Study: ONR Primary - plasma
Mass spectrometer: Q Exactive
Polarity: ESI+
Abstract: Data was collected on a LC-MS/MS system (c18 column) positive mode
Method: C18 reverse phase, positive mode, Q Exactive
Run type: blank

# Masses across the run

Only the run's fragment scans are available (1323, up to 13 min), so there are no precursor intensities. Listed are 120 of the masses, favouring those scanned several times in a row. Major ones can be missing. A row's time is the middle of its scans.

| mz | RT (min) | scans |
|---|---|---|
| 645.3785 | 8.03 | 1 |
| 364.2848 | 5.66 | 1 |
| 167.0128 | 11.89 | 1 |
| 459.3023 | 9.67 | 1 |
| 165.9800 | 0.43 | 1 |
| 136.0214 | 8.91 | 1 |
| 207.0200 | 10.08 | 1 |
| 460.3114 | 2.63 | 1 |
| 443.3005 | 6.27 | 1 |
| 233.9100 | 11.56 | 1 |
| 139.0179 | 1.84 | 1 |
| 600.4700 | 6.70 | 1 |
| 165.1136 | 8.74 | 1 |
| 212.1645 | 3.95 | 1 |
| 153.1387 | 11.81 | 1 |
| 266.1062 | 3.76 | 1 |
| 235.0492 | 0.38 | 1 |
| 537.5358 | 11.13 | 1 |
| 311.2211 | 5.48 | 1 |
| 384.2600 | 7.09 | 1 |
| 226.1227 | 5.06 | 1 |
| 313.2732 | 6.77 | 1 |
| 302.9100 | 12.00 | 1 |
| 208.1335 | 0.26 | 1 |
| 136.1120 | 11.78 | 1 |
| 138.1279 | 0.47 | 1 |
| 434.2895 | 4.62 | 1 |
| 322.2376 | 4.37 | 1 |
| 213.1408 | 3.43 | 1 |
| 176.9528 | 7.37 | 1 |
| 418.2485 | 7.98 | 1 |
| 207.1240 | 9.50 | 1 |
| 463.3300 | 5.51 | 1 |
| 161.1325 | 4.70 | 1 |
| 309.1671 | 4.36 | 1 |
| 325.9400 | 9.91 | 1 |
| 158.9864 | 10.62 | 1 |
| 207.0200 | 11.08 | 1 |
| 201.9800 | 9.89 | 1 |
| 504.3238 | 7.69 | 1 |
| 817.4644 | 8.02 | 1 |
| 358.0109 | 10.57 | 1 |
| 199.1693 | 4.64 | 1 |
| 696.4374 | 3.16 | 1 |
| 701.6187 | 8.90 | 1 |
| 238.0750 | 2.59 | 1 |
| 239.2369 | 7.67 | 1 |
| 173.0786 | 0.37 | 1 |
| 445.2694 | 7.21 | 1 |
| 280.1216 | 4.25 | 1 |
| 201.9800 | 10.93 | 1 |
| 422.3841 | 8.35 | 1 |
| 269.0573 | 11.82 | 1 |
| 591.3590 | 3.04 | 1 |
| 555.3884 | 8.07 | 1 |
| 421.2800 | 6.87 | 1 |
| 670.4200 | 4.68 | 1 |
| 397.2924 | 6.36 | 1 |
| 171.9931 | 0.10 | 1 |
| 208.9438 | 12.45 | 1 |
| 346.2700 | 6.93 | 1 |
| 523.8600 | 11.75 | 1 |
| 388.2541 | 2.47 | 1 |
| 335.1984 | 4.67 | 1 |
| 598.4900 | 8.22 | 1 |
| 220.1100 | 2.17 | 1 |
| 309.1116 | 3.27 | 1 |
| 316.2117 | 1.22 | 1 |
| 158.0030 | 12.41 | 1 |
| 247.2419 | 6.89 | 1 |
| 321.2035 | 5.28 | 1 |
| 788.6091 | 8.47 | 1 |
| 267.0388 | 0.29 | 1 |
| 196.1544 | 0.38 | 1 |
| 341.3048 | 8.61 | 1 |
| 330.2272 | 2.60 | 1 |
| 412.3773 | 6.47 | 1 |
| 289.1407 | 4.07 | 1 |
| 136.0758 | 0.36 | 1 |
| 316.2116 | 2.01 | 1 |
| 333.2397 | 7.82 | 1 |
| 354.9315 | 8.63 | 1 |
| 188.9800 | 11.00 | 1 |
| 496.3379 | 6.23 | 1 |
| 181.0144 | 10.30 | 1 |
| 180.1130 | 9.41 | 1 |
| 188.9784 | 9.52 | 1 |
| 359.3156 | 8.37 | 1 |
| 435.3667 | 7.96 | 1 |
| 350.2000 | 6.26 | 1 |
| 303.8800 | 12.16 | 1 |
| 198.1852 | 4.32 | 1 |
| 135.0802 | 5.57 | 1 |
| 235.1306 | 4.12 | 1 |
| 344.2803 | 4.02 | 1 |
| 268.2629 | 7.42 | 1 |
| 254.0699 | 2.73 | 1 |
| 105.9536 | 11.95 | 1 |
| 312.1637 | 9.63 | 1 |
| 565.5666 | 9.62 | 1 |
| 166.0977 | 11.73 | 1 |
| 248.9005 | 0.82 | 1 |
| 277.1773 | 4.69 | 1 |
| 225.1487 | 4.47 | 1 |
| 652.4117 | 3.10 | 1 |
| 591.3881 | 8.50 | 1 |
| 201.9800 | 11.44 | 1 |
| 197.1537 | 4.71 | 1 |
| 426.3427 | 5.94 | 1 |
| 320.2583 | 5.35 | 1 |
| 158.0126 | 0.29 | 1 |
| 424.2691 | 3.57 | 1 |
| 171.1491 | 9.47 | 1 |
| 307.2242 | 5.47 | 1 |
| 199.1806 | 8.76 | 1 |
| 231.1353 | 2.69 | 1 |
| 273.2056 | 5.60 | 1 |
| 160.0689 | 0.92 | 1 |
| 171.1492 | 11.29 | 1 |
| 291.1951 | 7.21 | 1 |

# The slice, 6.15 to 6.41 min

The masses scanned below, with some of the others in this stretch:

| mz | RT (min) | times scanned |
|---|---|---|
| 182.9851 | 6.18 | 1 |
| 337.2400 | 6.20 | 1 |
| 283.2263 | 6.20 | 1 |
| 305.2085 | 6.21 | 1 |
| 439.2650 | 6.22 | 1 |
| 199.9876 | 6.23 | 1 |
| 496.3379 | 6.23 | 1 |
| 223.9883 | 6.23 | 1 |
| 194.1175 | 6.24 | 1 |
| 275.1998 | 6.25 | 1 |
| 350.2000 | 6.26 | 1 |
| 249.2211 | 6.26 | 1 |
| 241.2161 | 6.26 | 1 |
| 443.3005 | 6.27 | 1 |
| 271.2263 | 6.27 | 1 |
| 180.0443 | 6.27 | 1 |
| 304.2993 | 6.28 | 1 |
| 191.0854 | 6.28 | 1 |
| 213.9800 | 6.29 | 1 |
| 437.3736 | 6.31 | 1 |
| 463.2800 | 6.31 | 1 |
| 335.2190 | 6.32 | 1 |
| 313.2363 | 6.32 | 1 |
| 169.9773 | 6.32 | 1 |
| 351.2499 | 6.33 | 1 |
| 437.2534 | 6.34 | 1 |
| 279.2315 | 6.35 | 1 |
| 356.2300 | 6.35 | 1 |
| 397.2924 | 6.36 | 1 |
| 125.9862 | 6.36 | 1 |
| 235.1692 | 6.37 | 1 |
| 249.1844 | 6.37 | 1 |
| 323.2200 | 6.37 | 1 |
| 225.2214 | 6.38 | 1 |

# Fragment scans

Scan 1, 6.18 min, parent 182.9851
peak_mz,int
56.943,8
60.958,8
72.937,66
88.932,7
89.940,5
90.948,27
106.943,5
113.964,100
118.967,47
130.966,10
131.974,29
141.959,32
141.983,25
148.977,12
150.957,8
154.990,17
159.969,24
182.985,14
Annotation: Reads as inorganic or metal-containing ion. (p = 0.80)

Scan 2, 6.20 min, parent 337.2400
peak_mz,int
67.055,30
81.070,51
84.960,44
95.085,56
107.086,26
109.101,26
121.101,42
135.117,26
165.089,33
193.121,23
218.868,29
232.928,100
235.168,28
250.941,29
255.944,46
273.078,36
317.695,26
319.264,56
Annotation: Small ions: 135.117 C10H15+, 121.101 C9H13+, 109.101 C8H13+, 107.086 C8H11+, 95.085 C7H11+, 81.070 C6H9+, 67.055 C5H7+.

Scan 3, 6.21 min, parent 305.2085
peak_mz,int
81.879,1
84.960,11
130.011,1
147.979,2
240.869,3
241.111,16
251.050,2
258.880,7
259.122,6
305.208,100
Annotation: Ion formula C17H30NaO3+; adduct and structure open. Another ion of the same compound would help confirm this.

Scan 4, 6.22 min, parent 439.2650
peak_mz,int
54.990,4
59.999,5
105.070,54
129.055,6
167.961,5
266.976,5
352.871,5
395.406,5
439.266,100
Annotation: Small ions: 129.055 C6H9O3+, 105.070 C8H9+.

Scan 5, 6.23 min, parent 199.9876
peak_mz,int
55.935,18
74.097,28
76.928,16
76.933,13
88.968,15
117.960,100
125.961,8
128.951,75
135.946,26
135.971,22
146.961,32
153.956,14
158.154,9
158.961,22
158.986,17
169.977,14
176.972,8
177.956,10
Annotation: Reads as inorganic or metal-containing ion. (p = 0.80)

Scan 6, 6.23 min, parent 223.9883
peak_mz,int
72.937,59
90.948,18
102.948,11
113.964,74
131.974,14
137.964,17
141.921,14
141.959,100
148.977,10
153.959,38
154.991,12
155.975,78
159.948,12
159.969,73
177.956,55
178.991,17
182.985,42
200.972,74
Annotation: Reads as inorganic or metal-containing ion. (p = 0.80)

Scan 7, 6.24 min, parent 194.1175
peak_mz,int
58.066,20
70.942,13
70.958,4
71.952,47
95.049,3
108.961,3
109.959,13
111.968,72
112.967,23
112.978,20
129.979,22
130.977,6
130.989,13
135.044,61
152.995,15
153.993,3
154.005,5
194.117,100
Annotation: Ion C11H16NO2+, likely [M]+ of C11H16NO2; structure open. Much of the strong signal is not assigned to this ion.

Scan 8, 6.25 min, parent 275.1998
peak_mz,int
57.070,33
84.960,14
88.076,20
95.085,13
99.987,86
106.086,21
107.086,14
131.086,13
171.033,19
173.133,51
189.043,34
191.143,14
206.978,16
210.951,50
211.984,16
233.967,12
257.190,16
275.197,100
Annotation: Ion formula C18H27O2+; adduct and structure open. This scan alone may not settle the call.

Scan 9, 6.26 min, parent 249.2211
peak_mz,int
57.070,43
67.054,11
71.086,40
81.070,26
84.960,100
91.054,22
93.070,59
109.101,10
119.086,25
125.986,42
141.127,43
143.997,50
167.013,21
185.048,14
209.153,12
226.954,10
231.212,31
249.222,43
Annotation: Ion formula C17H29O+; adduct and structure open. This scan alone may not settle the call. (p = 0.93).
Peak assignments:
- 249.222 C17H29O+ (precursor)
- 231.212 C17H27+ (H2O lost)
- 141.127 C9H17O+
- 119.086 C9H11+
- 109.101 C8H13+
- 93.070 C7H9+
- 91.054 C7H7+
- 81.070 C6H9+
- 71.086 C5H11+
- 67.054 C5H7+
- 57.070 C4H9+

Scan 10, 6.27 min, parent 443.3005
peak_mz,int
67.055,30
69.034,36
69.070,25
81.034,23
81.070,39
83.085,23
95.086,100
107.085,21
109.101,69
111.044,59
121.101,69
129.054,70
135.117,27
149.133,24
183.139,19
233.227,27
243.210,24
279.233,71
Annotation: Ion formula probably C24H43O7+. (p = 0.74).
Peak assignments:
- 279.233 C18H31O2+
- 243.210 C18H27+
- 233.227 C17H29+
- 183.139 C11H19O2+
- 149.133 C11H17+
- 135.117 C10H15+
- 129.054 C6H9O3+
- 121.101 C9H13+
- 111.044 C6H7O2+
- 109.101 C8H13+
- 107.085 C8H11+
- 95.086 C7H11+
- 83.085 C6H11+
- 81.070 C6H9+
- 81.034 C5H5O+
- 69.070 C5H9+
- 69.034 C4H5O+
- 67.055 C5H7+

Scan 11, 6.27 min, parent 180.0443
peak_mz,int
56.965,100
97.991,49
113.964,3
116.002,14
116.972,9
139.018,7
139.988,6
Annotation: Reads as calcium adduct ion (CaC6H10N3O+). (p = 0.94)

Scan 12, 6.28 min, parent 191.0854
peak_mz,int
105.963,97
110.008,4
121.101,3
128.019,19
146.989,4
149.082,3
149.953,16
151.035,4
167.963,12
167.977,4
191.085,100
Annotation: Reads as inorganic or metal-containing ion. (p = 0.80)

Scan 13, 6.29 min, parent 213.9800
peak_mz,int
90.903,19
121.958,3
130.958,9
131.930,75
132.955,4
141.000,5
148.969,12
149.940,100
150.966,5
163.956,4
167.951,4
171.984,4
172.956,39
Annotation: Reads as inorganic or metal-containing ion. (p = 0.80)

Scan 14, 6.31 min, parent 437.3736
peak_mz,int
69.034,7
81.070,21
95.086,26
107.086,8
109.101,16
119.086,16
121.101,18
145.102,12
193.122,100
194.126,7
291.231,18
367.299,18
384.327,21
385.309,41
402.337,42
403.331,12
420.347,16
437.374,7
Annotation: Ion formula probably C26H49N2O3+. (p = 0.79).
Peak assignments:
- 437.374 C26H49N2O3+ (precursor)
- 420.347 C26H46NO3+ (NH3 lost)
- 403.331 C25H43N2O2+
- 402.337 C26H44NO2+ (H2O + NH3 lost)
- 384.327 C26H42NO+ (2 H2O + NH3 lost)
- 291.231 C19H31O2+
- 193.122 C12H17O2+
- 145.102 C11H13+
- 121.101 C9H13+
- 119.086 C9H11+
- 109.101 C8H13+
- 107.086 C8H11+
- 95.086 C7H11+
- 81.070 C6H9+
- 69.034 C4H5O+

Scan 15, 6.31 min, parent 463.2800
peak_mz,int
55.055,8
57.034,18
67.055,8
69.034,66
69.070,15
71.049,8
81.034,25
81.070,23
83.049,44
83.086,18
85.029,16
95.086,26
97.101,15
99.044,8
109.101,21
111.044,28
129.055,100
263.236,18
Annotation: Small ions: 129.055 C6H9O3+, 111.044 C6H7O2+, 109.101 C8H13+, 99.044 C5H7O2+, 97.101 C7H13+, 95.086 C7H11+, 85.029 C4H5O2+, 83.086 C6H11+, 83.049 C5H7O+, 81.070 C6H9+, 81.034 C5H5O+, 71.049 C4H7O+, 69.070 C5H9+, 69.034 C4H5O+, 67.055 C5H7+, 57.034 C3H5O+, 55.055 C4H7+. Tentative formulas, best first: C23H44O7P+, score 0.10.

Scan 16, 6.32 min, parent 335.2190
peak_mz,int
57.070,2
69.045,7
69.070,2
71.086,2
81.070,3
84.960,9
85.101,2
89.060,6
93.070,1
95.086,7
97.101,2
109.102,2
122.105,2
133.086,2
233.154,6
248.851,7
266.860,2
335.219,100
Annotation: Ion formula C18H32NaO4+; adduct and structure open. Another ion of the same compound would help confirm this. (p = 0.98).
Peak assignments:
- 335.219 C18H32NaO4+ (precursor)
- 233.154 C15H21O2+
- 109.102 C8H13+
- 97.101 C7H13+
- 95.086 C7H11+
- 93.070 C7H9+
- 85.101 C6H13+
- 81.070 C6H9+
- 71.086 C5H11+
- 69.070 C5H9+
- 57.070 C4H9+

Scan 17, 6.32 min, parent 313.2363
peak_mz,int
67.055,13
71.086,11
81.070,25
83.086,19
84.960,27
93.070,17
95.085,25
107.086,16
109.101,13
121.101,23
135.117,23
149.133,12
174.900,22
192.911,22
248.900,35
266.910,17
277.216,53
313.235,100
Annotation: Precursor loses 2 H2O to 277.216. Small ions: 149.133 C11H17+, 135.117 C10H15+, 121.101 C9H13+, 109.101 C8H13+, 107.086 C8H11+, 95.085 C7H11+, 93.070 C7H9+, 83.086 C6H11+, 81.070 C6H9+, 71.086 C5H11+, 67.055 C5H7+.

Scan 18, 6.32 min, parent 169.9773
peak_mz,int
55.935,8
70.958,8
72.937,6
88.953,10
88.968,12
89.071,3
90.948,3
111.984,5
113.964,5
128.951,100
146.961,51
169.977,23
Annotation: Reads as inorganic or metal-containing ion. (p = 0.80)

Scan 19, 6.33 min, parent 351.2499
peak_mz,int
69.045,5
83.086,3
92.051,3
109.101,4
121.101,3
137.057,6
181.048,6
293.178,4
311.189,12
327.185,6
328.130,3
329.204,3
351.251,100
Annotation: Ion formula C19H36NaO4+; adduct and structure open. This scan alone may not settle the call.

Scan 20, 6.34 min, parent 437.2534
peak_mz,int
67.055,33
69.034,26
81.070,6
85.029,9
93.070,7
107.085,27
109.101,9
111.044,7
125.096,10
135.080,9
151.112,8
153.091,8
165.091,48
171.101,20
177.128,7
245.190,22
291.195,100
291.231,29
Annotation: Ion formula probably C24H37O7+. (p = 0.53).
Peak assignments:
- 291.231 C19H31O2+
- 291.195 C18H27O3+
- 245.190 C17H25O+
- 177.128 C12H17O+
- 171.101 C9H15O3+
- 165.091 C10H13O2+
- 153.091 C9H13O2+
- 151.112 C10H15O+
- 135.080 C9H11O+
- 125.096 C8H13O+
- 111.044 C6H7O2+
- 109.101 C8H13+
- 107.085 C8H11+
- 93.070 C7H9+
- 85.029 C4H5O2+
- 81.070 C6H9+
- 69.034 C4H5O+
- 67.055 C5H7+

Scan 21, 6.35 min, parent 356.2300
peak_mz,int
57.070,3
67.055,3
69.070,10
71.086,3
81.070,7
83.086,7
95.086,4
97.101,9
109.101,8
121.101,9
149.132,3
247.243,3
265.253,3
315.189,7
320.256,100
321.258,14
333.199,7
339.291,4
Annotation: Small ions: 121.101 C9H13+, 109.101 C8H13+, 97.101 C7H13+, 83.086 C6H11+, 81.070 C6H9+, 69.070 C5H9+.

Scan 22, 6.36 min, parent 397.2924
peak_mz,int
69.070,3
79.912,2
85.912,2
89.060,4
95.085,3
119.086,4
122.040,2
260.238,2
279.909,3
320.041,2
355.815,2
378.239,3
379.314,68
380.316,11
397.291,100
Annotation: Small ions: 119.086 C9H11+, 89.060 C4H9O2+.

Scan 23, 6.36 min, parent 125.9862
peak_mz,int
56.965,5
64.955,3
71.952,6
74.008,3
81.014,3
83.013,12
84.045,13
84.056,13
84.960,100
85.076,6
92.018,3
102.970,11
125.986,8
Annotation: No confident match or formula.

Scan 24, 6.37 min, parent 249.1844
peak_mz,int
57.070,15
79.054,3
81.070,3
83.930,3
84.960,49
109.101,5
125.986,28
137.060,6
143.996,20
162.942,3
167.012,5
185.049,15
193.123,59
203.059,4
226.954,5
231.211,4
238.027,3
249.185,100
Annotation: Ion formula C16H25O2+; adduct and structure open. This scan alone may not settle the call.

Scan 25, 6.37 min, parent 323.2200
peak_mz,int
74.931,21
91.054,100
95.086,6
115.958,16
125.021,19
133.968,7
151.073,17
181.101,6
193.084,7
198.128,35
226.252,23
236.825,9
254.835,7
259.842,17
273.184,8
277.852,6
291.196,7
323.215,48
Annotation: Ion formula probably C19H31O4+. This scan alone may not settle the call.

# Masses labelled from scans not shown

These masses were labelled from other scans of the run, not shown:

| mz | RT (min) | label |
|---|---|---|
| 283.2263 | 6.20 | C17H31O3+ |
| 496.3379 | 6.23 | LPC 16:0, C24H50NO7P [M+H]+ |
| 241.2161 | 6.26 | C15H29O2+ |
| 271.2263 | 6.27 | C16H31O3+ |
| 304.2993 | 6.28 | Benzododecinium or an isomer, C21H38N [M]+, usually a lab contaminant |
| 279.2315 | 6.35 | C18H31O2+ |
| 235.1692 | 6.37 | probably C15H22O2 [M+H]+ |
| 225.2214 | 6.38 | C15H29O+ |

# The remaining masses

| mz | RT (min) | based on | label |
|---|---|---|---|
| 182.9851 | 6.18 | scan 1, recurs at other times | probably an inorganic or metal-containing ion (perhaps background, or a peak's tail) |
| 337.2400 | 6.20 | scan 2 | unassigned |
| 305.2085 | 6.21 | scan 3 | probably C17H30NaO3+ |
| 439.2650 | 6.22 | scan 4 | unassigned |
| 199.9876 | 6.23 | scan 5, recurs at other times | probably an inorganic or metal-containing ion (perhaps background, or a peak's tail) |
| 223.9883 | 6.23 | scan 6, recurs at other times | probably an inorganic or metal-containing ion (perhaps background, or a peak's tail) |
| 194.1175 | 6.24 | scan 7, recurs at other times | probably C11H16NO2 [M]+ (the spectrum may be mixed) (perhaps background, or a peak's tail) |
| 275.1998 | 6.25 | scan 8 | probably C18H27O2+ |
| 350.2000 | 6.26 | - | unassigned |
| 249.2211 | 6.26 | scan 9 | probably C17H29O+ |
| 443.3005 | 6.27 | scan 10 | tentatively C24H43O7+ |
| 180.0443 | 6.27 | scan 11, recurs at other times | probably a calcium adduct ion (perhaps background, or a peak's tail) |
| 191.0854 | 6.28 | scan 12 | probably an inorganic or metal-containing ion |
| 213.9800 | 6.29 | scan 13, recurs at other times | probably an inorganic or metal-containing ion (perhaps background, or a peak's tail) |
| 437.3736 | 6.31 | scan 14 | tentatively C26H49N2O3+ |
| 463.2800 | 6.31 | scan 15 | unassigned |
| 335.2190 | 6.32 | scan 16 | probably C18H32NaO4+ |
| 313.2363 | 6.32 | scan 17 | unassigned |
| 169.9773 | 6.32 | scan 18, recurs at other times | probably an inorganic or metal-containing ion (perhaps background, or a peak's tail) |
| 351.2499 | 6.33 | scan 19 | probably C19H36NaO4+ |
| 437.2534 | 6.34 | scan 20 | tentatively C24H37O7+ |
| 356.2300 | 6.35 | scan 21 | unassigned |
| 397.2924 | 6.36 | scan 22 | unassigned |
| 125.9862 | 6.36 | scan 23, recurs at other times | unassigned (perhaps background, or a peak's tail) |
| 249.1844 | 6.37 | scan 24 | probably C16H25O2+ |
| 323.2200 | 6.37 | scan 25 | tentatively C19H31O4+ |